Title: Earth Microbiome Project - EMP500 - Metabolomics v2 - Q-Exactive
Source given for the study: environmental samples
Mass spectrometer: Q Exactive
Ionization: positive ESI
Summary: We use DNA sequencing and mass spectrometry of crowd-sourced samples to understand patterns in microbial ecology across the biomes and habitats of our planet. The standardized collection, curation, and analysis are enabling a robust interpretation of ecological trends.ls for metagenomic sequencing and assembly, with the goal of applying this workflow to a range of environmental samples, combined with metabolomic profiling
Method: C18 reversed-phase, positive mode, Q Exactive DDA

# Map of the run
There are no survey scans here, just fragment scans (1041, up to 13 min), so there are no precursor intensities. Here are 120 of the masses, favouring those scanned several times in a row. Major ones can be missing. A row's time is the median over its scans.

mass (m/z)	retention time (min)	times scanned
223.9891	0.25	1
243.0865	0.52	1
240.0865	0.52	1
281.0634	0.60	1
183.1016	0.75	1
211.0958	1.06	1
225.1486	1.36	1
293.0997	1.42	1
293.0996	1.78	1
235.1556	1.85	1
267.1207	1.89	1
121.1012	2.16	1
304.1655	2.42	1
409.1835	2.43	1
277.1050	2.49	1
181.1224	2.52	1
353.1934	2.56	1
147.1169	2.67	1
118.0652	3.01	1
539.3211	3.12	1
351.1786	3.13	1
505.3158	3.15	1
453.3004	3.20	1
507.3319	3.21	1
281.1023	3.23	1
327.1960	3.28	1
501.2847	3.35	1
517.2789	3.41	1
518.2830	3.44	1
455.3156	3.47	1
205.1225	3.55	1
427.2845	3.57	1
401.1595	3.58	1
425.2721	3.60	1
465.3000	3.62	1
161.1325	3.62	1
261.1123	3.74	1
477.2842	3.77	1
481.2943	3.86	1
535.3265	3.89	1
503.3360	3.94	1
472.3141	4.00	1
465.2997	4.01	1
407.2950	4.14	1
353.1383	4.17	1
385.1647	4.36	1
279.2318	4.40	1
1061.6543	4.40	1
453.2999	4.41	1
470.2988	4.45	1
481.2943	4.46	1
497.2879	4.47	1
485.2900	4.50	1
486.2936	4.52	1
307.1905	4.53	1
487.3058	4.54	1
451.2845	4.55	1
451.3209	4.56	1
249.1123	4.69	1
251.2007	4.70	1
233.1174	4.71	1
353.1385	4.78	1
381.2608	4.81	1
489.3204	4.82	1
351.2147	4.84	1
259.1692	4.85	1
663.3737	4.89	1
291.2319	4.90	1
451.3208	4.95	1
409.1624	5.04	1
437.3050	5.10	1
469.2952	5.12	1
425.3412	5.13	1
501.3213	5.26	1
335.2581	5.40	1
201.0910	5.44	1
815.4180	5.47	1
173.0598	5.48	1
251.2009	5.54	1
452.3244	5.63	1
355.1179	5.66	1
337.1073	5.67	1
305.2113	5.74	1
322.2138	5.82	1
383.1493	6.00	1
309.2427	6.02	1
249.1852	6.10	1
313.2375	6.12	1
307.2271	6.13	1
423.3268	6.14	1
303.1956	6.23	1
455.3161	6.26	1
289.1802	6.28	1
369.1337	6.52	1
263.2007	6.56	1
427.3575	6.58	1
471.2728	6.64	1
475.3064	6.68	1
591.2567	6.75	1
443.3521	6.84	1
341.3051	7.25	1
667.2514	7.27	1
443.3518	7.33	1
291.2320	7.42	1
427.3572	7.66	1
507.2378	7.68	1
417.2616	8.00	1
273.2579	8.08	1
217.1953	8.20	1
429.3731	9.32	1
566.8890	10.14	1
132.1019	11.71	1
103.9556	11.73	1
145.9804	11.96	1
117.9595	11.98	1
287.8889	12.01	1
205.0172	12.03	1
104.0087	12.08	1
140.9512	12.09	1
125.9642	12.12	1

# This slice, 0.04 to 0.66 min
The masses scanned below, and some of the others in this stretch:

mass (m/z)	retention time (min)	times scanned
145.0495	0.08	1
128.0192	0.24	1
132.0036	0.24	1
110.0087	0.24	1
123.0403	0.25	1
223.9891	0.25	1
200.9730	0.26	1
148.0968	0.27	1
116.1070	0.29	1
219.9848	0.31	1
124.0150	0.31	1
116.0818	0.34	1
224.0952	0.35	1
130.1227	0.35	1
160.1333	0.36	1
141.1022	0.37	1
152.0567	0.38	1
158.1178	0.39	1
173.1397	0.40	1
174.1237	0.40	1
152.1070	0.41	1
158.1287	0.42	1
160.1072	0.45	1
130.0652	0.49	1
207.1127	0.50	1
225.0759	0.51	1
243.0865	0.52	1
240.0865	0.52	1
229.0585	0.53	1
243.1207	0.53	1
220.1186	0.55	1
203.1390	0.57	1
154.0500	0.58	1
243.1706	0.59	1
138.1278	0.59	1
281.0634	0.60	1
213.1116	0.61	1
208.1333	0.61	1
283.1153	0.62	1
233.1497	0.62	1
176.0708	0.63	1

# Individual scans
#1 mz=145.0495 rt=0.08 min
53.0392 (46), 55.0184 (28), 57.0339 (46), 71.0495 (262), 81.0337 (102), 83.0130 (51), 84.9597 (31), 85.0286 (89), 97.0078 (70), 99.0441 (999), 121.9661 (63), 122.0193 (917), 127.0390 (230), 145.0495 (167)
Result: Composition C6H9O4+; not identified further. Confidence 1.00.
Fragment ions: 145.0495: precursor | 127.0390: C6H7O3+ | 99.0441: C5H7O2+ | 85.0286: C4H5O2+ | 83.0130: C4H3O2+ | 81.0337: C5H5O+ | 71.0495: C4H7O+ | 57.0339: C3H5O+ | 53.0392: C4H5+

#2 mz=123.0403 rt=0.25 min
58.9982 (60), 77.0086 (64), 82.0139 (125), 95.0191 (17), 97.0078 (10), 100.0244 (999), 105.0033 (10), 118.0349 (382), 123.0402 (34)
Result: Likely magnesium adduct ion: MgC4H7N2O+. Confidence 0.89.

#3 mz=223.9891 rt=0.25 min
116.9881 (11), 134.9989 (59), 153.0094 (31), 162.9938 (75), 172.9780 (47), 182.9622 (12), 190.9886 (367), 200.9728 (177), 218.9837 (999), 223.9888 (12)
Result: Likely metal adduct ion. Confidence 0.58.

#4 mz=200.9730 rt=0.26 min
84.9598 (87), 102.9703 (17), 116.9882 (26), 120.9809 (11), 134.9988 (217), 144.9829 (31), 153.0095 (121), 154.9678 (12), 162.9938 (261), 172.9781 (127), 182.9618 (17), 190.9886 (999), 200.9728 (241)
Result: Likely calcium adduct ion: CaC8H3NO3+. Confidence 0.93.

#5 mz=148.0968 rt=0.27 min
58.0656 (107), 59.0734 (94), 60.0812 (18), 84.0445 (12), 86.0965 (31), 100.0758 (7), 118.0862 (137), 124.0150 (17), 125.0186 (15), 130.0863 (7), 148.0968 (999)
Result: Composition C6H14NO3+; not identified further. Confidence 1.00. Likely class: Carboxylic acids and derivatives.
Fragment ions: 148.0968: precursor | 130.0863: C6H12NO2+ | 118.0862: C5H12NO2+ | 100.0758: C5H10NO+ | 86.0965: C5H12N+ | 84.0445: C4H6NO+ | 60.0812: C3H10N+ | 58.0656: C3H8N+

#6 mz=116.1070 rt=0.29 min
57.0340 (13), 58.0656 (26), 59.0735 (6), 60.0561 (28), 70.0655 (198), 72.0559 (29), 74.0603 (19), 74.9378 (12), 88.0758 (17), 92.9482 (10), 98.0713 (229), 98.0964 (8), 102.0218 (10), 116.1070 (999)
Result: Composition C6H14NO+; not identified further.

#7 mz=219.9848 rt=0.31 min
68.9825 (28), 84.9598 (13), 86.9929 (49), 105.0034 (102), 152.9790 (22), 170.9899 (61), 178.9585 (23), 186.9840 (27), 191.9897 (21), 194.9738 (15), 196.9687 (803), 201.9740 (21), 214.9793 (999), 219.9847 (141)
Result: Likely inorganic or metal-containing ion. Confidence 0.80.

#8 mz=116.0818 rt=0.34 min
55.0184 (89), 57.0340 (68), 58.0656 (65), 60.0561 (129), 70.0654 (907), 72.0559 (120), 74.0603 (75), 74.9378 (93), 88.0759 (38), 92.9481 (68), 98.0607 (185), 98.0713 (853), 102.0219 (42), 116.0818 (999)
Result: Composition C4H10N3O+; not identified further.

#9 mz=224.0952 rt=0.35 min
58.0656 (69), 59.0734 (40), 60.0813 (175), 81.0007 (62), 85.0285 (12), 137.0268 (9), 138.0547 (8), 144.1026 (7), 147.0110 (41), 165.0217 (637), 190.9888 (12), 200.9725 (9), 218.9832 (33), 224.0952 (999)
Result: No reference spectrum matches. Candidate ion formulas, none certain: C8H18NO4S+ 0.85; C11H15ClN3+ 0.11. The first would be C8H17NO4S as [M+H]+. Under C8H18NO4S+: assigned product ions: 165.0217 C5H9O4S+, 147.0110 C5H7O3S+, 81.0007 CH5O2S+, 60.0813 C3H10N+, 58.0656 C3H8N+. Losses from the precursor: C3H9N to 165.0217.

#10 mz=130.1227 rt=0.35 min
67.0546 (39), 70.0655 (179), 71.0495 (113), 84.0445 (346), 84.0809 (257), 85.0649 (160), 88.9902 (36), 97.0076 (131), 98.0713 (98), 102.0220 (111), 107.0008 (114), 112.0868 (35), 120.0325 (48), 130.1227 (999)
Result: Best ion formula, uncertain: C7H16NO+.

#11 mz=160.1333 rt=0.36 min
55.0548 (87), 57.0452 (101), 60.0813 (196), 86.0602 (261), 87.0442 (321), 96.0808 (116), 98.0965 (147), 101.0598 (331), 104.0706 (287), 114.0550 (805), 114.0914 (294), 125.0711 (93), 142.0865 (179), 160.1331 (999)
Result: Composition C8H18NO2+; not identified further. Confidence 0.99.
Fragment ions: 160.1331: precursor | 114.0914: C6H12NO+ | 104.0706: C4H10NO2+ | 101.0598: C5H9O2+ | 98.0965: C6H12N+ | 96.0808: C6H10N+ | 87.0442: C4H7O2+ | 86.0602: C4H8NO+ | 60.0813: C3H10N+ | 55.0548: C4H7+

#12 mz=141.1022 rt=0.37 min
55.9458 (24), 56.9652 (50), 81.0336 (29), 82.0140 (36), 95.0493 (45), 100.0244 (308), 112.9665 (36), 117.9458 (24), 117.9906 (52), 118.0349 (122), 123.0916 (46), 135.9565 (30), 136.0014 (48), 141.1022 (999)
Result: Best ion formula, uncertain: C7H13N2O+.

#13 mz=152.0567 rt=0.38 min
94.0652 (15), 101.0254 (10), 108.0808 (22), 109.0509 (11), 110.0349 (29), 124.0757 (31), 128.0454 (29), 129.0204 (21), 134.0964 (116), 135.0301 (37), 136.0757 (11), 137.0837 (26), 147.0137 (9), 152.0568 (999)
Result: Composition C5H6N5O+; not identified further. This scan alone may not settle the call.

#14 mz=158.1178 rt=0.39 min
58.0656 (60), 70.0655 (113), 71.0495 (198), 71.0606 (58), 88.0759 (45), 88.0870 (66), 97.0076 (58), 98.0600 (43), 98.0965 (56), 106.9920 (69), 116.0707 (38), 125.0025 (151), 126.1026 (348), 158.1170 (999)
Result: Best ion formula, uncertain: C8H16NO2+.

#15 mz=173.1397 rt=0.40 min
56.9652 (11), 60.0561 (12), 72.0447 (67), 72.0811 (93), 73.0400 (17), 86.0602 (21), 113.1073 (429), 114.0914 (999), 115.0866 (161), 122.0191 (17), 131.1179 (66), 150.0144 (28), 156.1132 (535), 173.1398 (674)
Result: Acetylagmatine, C7H16N4O, [M+H]+, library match (level 2). SMILES CC(=O)NCCCCN=C(N)N.
Fragment ions: 156.1132: C7H14N3O+ | 131.1179: C6H15N2O+ | 115.0866: C5H11N2O+ | 114.0914: C6H12NO+ (*CCCCNC(C)=O) | 113.1073: C6H13N2+

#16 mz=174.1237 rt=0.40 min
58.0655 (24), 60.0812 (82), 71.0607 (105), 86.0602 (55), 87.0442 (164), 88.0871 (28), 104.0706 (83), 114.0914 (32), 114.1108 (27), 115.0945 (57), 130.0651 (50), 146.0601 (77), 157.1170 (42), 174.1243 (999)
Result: C7H16N3O2+; most likely C7H15N3O2 as [M+H]+. No structure assigned. Confidence 0.88.
Fragment ions: 174.1243: precursor | 114.0914: C6H12NO+ | 104.0706: C4H10NO2+ | 88.0871: C3H10N3+ | 87.0442: C4H7O2+ | 86.0602: C4H8NO+ | 71.0607: C3H7N2+ | 60.0812: C3H10N+ | 58.0655: C3H8N+

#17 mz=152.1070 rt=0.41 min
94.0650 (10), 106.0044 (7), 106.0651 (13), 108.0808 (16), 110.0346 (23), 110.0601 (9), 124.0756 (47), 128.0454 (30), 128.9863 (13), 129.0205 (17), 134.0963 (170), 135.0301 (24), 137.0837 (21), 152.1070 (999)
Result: C9H14NO+; most likely C9H13NO as [M+H]+. No structure assigned. Confidence 0.76.
Fragment ions: 152.1070: precursor | 137.0837: C8H11NO+• | 134.0963: C9H12N+ | 124.0756: C7H10NO+ | 110.0601: C6H8NO+ | 108.0808: C7H10N+ | 106.0651: C7H8N+ | 94.0650: C6H8N+

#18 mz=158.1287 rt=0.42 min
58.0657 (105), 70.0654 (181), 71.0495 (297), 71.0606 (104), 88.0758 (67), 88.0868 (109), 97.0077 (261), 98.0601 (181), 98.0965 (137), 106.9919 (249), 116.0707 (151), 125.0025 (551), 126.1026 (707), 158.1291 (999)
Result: Best ion formula, uncertain: C7H16N3O+. Confidence 0.55.
Fragment ions: 158.1291: precursor | 126.1026: C6H12N3+ | 98.0965: C6H12N+ | 98.0601: C5H8NO+ | 88.0868: C3H10N3+ | 88.0758: C4H10NO+ | 71.0606: C3H7N2+ | 71.0495: C4H7O+ | 70.0654: C4H8N+ | 58.0657: C3H8N+

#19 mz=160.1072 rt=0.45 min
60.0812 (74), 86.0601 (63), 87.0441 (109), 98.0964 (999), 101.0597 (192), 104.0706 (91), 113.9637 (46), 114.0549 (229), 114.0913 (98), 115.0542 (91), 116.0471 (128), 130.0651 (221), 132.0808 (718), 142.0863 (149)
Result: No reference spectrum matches. No confident formula. Fragments with one fitting formula: 114.0913 C6H12NO+, 114.0549 C5H8NO2+, 104.0706 C4H10NO2+, 101.0597 C5H9O2+, 87.0441 C4H7O2+, 86.0601 C4H8NO+, 60.0812 C3H10N+.

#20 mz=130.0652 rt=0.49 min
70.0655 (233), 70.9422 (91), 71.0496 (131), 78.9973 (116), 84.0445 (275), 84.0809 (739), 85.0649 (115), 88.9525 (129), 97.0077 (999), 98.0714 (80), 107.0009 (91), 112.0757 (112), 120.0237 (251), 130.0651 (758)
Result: Composition C9H8N+; not identified further. This scan alone may not settle the call. Some main peaks are unassigned, so the spectrum may be mixed.

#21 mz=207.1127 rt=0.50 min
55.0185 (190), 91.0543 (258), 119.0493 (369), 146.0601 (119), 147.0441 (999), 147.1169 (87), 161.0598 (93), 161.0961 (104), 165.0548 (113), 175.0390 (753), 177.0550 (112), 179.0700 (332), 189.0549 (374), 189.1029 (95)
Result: C11H15N2O2+; most likely C11H14N2O2 as [M+H]+. No structure assigned. Confidence 0.77.
Fragment ions: 189.1029: C11H13N2O+ | 161.0598: C10H9O2+ | 147.0441: C9H7O2+ | 146.0601: C9H8NO+ | 119.0493: C8H7O+ | 91.0543: C7H7+ | 55.0185: C3H3O+

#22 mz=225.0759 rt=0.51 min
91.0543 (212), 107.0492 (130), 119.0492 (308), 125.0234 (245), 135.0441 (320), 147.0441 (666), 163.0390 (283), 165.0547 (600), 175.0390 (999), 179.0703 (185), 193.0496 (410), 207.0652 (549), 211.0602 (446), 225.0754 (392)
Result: Composition C11H13O5+; not identified further. Confidence 1.00.
Fragment ions: 225.0754: precursor | 211.0602: C10H11O5+ | 207.0652: C11H11O4+ | 193.0496: C10H9O4+ | 179.0703: C10H11O3+ | 175.0390: C10H7O3+ | 165.0547: C9H9O3+ | 163.0390: C9H7O3+ | 147.0441: C9H7O2+ | 135.0441: C8H7O2+ | 125.0234: C6H5O3+ | 119.0492: C8H7O+ | 107.0492: C7H7O+ | 91.0543: C7H7+

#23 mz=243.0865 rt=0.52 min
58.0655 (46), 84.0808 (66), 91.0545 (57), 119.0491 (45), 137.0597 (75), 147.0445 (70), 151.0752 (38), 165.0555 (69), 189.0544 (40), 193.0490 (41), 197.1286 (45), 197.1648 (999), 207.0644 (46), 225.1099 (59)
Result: Composition C11H15O6+; not identified further.

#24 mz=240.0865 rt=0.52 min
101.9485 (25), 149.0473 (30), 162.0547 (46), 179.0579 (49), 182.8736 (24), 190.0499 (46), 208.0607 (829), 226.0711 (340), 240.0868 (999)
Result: Best ion formula, uncertain: C11H14NO5+. Confidence 0.83.
Structure candidates for C11H13NO5 [M+H]+, most likely first: COC(=O)C1=CNC(=O)C2C1CC1OC12CO (in silico) (0.06) | dimethyl 6-ethyl-5-hydroxypyridine-3,4-dicarboxylate, CCc1ncc(C(=O)OC)c(C(=O)OC)c1O (0.06) | none of these (0.88)
Fragment ions: 240.0868: precursor | 226.0711: C10H12NO5+ | 208.0607: C10H10NO4+ | 190.0499: C10H8NO3+ | 162.0547: C9H8NO2+

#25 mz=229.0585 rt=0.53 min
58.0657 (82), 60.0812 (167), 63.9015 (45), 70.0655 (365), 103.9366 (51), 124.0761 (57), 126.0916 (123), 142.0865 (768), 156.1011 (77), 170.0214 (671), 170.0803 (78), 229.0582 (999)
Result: Best ion formula, uncertain: C10H10N2NaO3+. The call may need more than this one scan.

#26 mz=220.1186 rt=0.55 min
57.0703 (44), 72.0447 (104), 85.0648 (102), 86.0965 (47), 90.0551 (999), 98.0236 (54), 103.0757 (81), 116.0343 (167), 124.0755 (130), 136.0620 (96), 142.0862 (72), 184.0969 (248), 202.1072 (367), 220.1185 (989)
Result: Level 2: pantothenic acid | C9H17NO5 | [M+H]+ | CC(C)(CO)C(O)C(=O)NCCC(=O)O. (Organic oxygen compounds > Organooxygen compounds).
Fragment ions: 220.1185: precursor | 202.1072: C9H16NO4+ | 184.0969: C9H14NO3+ | 142.0862: C7H12NO2+ | 124.0755: C7H10NO+ | 116.0343: C4H6NO3+ (*C(=O)NCCC(=O)O) | 103.0757: C5H11O2+ (*C(O)C(C)(C)CO) | 98.0236: C4H4NO2+ | 90.0551: C3H8NO2+ | 86.0965: C5H12N+ | 85.0648: C5H9O+ | 72.0447: C3H6NO+ | 57.0703: C4H9+

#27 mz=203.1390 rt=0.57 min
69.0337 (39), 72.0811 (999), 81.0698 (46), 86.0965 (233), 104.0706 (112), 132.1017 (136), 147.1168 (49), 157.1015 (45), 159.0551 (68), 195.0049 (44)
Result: Composition C9H19N2O3+; not identified further. Confidence 1.00. Likely class: Carboxylic acids and derivatives.
Fragment ions: 132.1017: C6H14NO2+ | 104.0706: C4H10NO2+ | 86.0965: C5H12N+ | 81.0698: C6H9+ | 72.0811: C4H10N+

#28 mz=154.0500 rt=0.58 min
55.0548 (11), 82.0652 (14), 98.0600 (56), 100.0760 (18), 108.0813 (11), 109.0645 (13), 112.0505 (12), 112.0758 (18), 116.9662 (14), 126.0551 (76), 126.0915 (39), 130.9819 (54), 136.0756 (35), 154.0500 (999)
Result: C7H8NO3+; most likely C7H7NO3 as [M+H]+. No structure assigned.

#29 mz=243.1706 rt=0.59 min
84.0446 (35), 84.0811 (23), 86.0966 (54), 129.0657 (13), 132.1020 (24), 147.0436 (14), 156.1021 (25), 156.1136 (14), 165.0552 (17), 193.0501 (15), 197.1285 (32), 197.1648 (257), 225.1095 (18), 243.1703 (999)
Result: C12H23N2O3+; most likely C12H22N2O3 as [M+H]+. No structure assigned. Confidence 0.83. Likely class: Carboxylic acids and derivatives.
Fragment ions: 243.1703: precursor | 197.1648: C11H21N2O+ | 197.1285: C10H17N2O2+ | 156.1021: C8H14NO2+ | 132.1020: C6H14NO2+ | 129.0657: C5H9N2O2+ | 86.0966: C5H12N+ | 84.0811: C5H10N+ | 84.0446: C4H6NO+

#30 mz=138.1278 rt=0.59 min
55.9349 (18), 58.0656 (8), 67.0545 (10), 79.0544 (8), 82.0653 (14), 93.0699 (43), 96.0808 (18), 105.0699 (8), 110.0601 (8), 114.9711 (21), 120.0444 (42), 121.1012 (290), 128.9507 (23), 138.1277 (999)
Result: Composition C9H16N+; not identified further. Confidence 1.00.
Fragment ions: 138.1277: precursor | 96.0808: C6H10N+ | 93.0699: C7H9+ | 82.0653: C5H8N+

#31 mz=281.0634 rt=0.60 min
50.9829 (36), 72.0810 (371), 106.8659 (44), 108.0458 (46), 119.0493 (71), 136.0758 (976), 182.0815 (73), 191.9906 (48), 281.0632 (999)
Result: Best ion formula, uncertain: C11H14NaO7+. This ion alone may not settle the call.

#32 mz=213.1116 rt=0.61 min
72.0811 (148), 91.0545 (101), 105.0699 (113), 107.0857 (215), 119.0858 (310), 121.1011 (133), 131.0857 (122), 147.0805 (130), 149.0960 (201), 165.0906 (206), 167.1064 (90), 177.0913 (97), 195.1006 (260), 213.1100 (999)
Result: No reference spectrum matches. No confident formula. Losses from the precursor: H2O to 195.1006, 2 H2O to 177.0913, CH2O2 to 167.1064, CH2O2 + H2O to 149.0960. Fragments with one fitting formula: 149.0960 C10H13O+, 119.0858 C9H11+, 107.0857 C8H11+, 105.0699 C8H9+, 91.0545 C7H7+, 72.0811 C4H10N+. Commonly read as 91.0545 (benzyl or tropylium), though other structures fit.

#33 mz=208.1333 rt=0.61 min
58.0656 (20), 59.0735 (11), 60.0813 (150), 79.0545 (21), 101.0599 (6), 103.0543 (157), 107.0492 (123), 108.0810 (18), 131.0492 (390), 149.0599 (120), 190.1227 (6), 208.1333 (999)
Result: Composition C12H18NO2+; not identified further. Confidence 1.00.
Fragment ions: 208.1333: precursor | 149.0599: C9H9O2+ | 131.0492: C9H7O+ | 108.0810: C7H10N+ | 107.0492: C7H7O+ | 103.0543: C8H7+ | 79.0545: C6H7+ | 60.0813: C3H10N+ | 58.0656: C3H8N+

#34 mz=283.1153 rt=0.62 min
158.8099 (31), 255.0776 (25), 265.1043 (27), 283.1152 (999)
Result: Best ion formula, uncertain: C12H20NaO6+.

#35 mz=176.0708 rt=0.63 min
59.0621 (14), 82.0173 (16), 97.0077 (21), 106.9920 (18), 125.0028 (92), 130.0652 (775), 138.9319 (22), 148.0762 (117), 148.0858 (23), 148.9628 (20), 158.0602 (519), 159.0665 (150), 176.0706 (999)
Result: C10H10NO2+; most likely C10H9NO2 as [M+H]+. No structure assigned. Confidence 0.93.
Fragment ions: 176.0706: precursor | 158.0602: C10H8NO+ | 148.0762: C9H10NO+ | 130.0652: C9H8N+

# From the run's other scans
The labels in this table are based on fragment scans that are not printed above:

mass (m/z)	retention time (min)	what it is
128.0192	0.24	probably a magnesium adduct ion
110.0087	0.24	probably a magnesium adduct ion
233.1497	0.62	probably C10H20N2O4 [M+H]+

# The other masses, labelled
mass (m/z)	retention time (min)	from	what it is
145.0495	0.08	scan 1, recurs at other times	C6H9O4+ (perhaps background, or a peak's tail)
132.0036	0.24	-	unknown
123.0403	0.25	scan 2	probably a magnesium adduct ion
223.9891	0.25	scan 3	probably a metal adduct ion
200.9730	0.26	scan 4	probably a calcium adduct ion
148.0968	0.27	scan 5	C6H14NO3+
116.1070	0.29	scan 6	probably C6H14NO+
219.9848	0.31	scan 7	probably an inorganic or metal-containing ion
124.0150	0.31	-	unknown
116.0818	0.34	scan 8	probably C4H10N3O+
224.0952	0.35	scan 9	unknown
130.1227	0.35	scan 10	tentatively C7H16NO+
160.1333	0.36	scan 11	C8H18NO2+
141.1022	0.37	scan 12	tentatively C7H13N2O+
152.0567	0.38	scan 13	probably C5H6N5O+
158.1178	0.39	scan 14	tentatively C8H16NO2+
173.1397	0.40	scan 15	putatively Acetylagmatine, C7H16N4O [M+H]+
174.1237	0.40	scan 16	probably C7H15N3O2 [M+H]+
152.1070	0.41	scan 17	probably C9H13NO [M+H]+
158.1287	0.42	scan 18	tentatively C7H16N3O+
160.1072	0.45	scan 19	unknown
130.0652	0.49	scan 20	probably C9H8N+ (the spectrum may be mixed)
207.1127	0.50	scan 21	probably C11H14N2O2 [M+H]+
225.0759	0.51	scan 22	C11H13O5+
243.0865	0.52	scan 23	probably C11H15O6+
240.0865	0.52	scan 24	tentatively C11H14NO5+
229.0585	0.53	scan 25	tentatively C10H10N2NaO3+
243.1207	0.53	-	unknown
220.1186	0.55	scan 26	putatively pantothenic acid, C9H17NO5 [M+H]+
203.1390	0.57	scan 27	C9H19N2O3+
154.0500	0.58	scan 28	probably C7H7NO3 [M+H]+
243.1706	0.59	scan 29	probably C12H22N2O3 [M+H]+
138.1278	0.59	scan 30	C9H16N+
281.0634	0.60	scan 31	tentatively C11H14NaO7+
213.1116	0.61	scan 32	unknown
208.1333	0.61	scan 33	C12H18NO2+
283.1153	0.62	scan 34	tentatively C12H20NaO6+
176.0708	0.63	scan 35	probably C10H9NO2 [M+H]+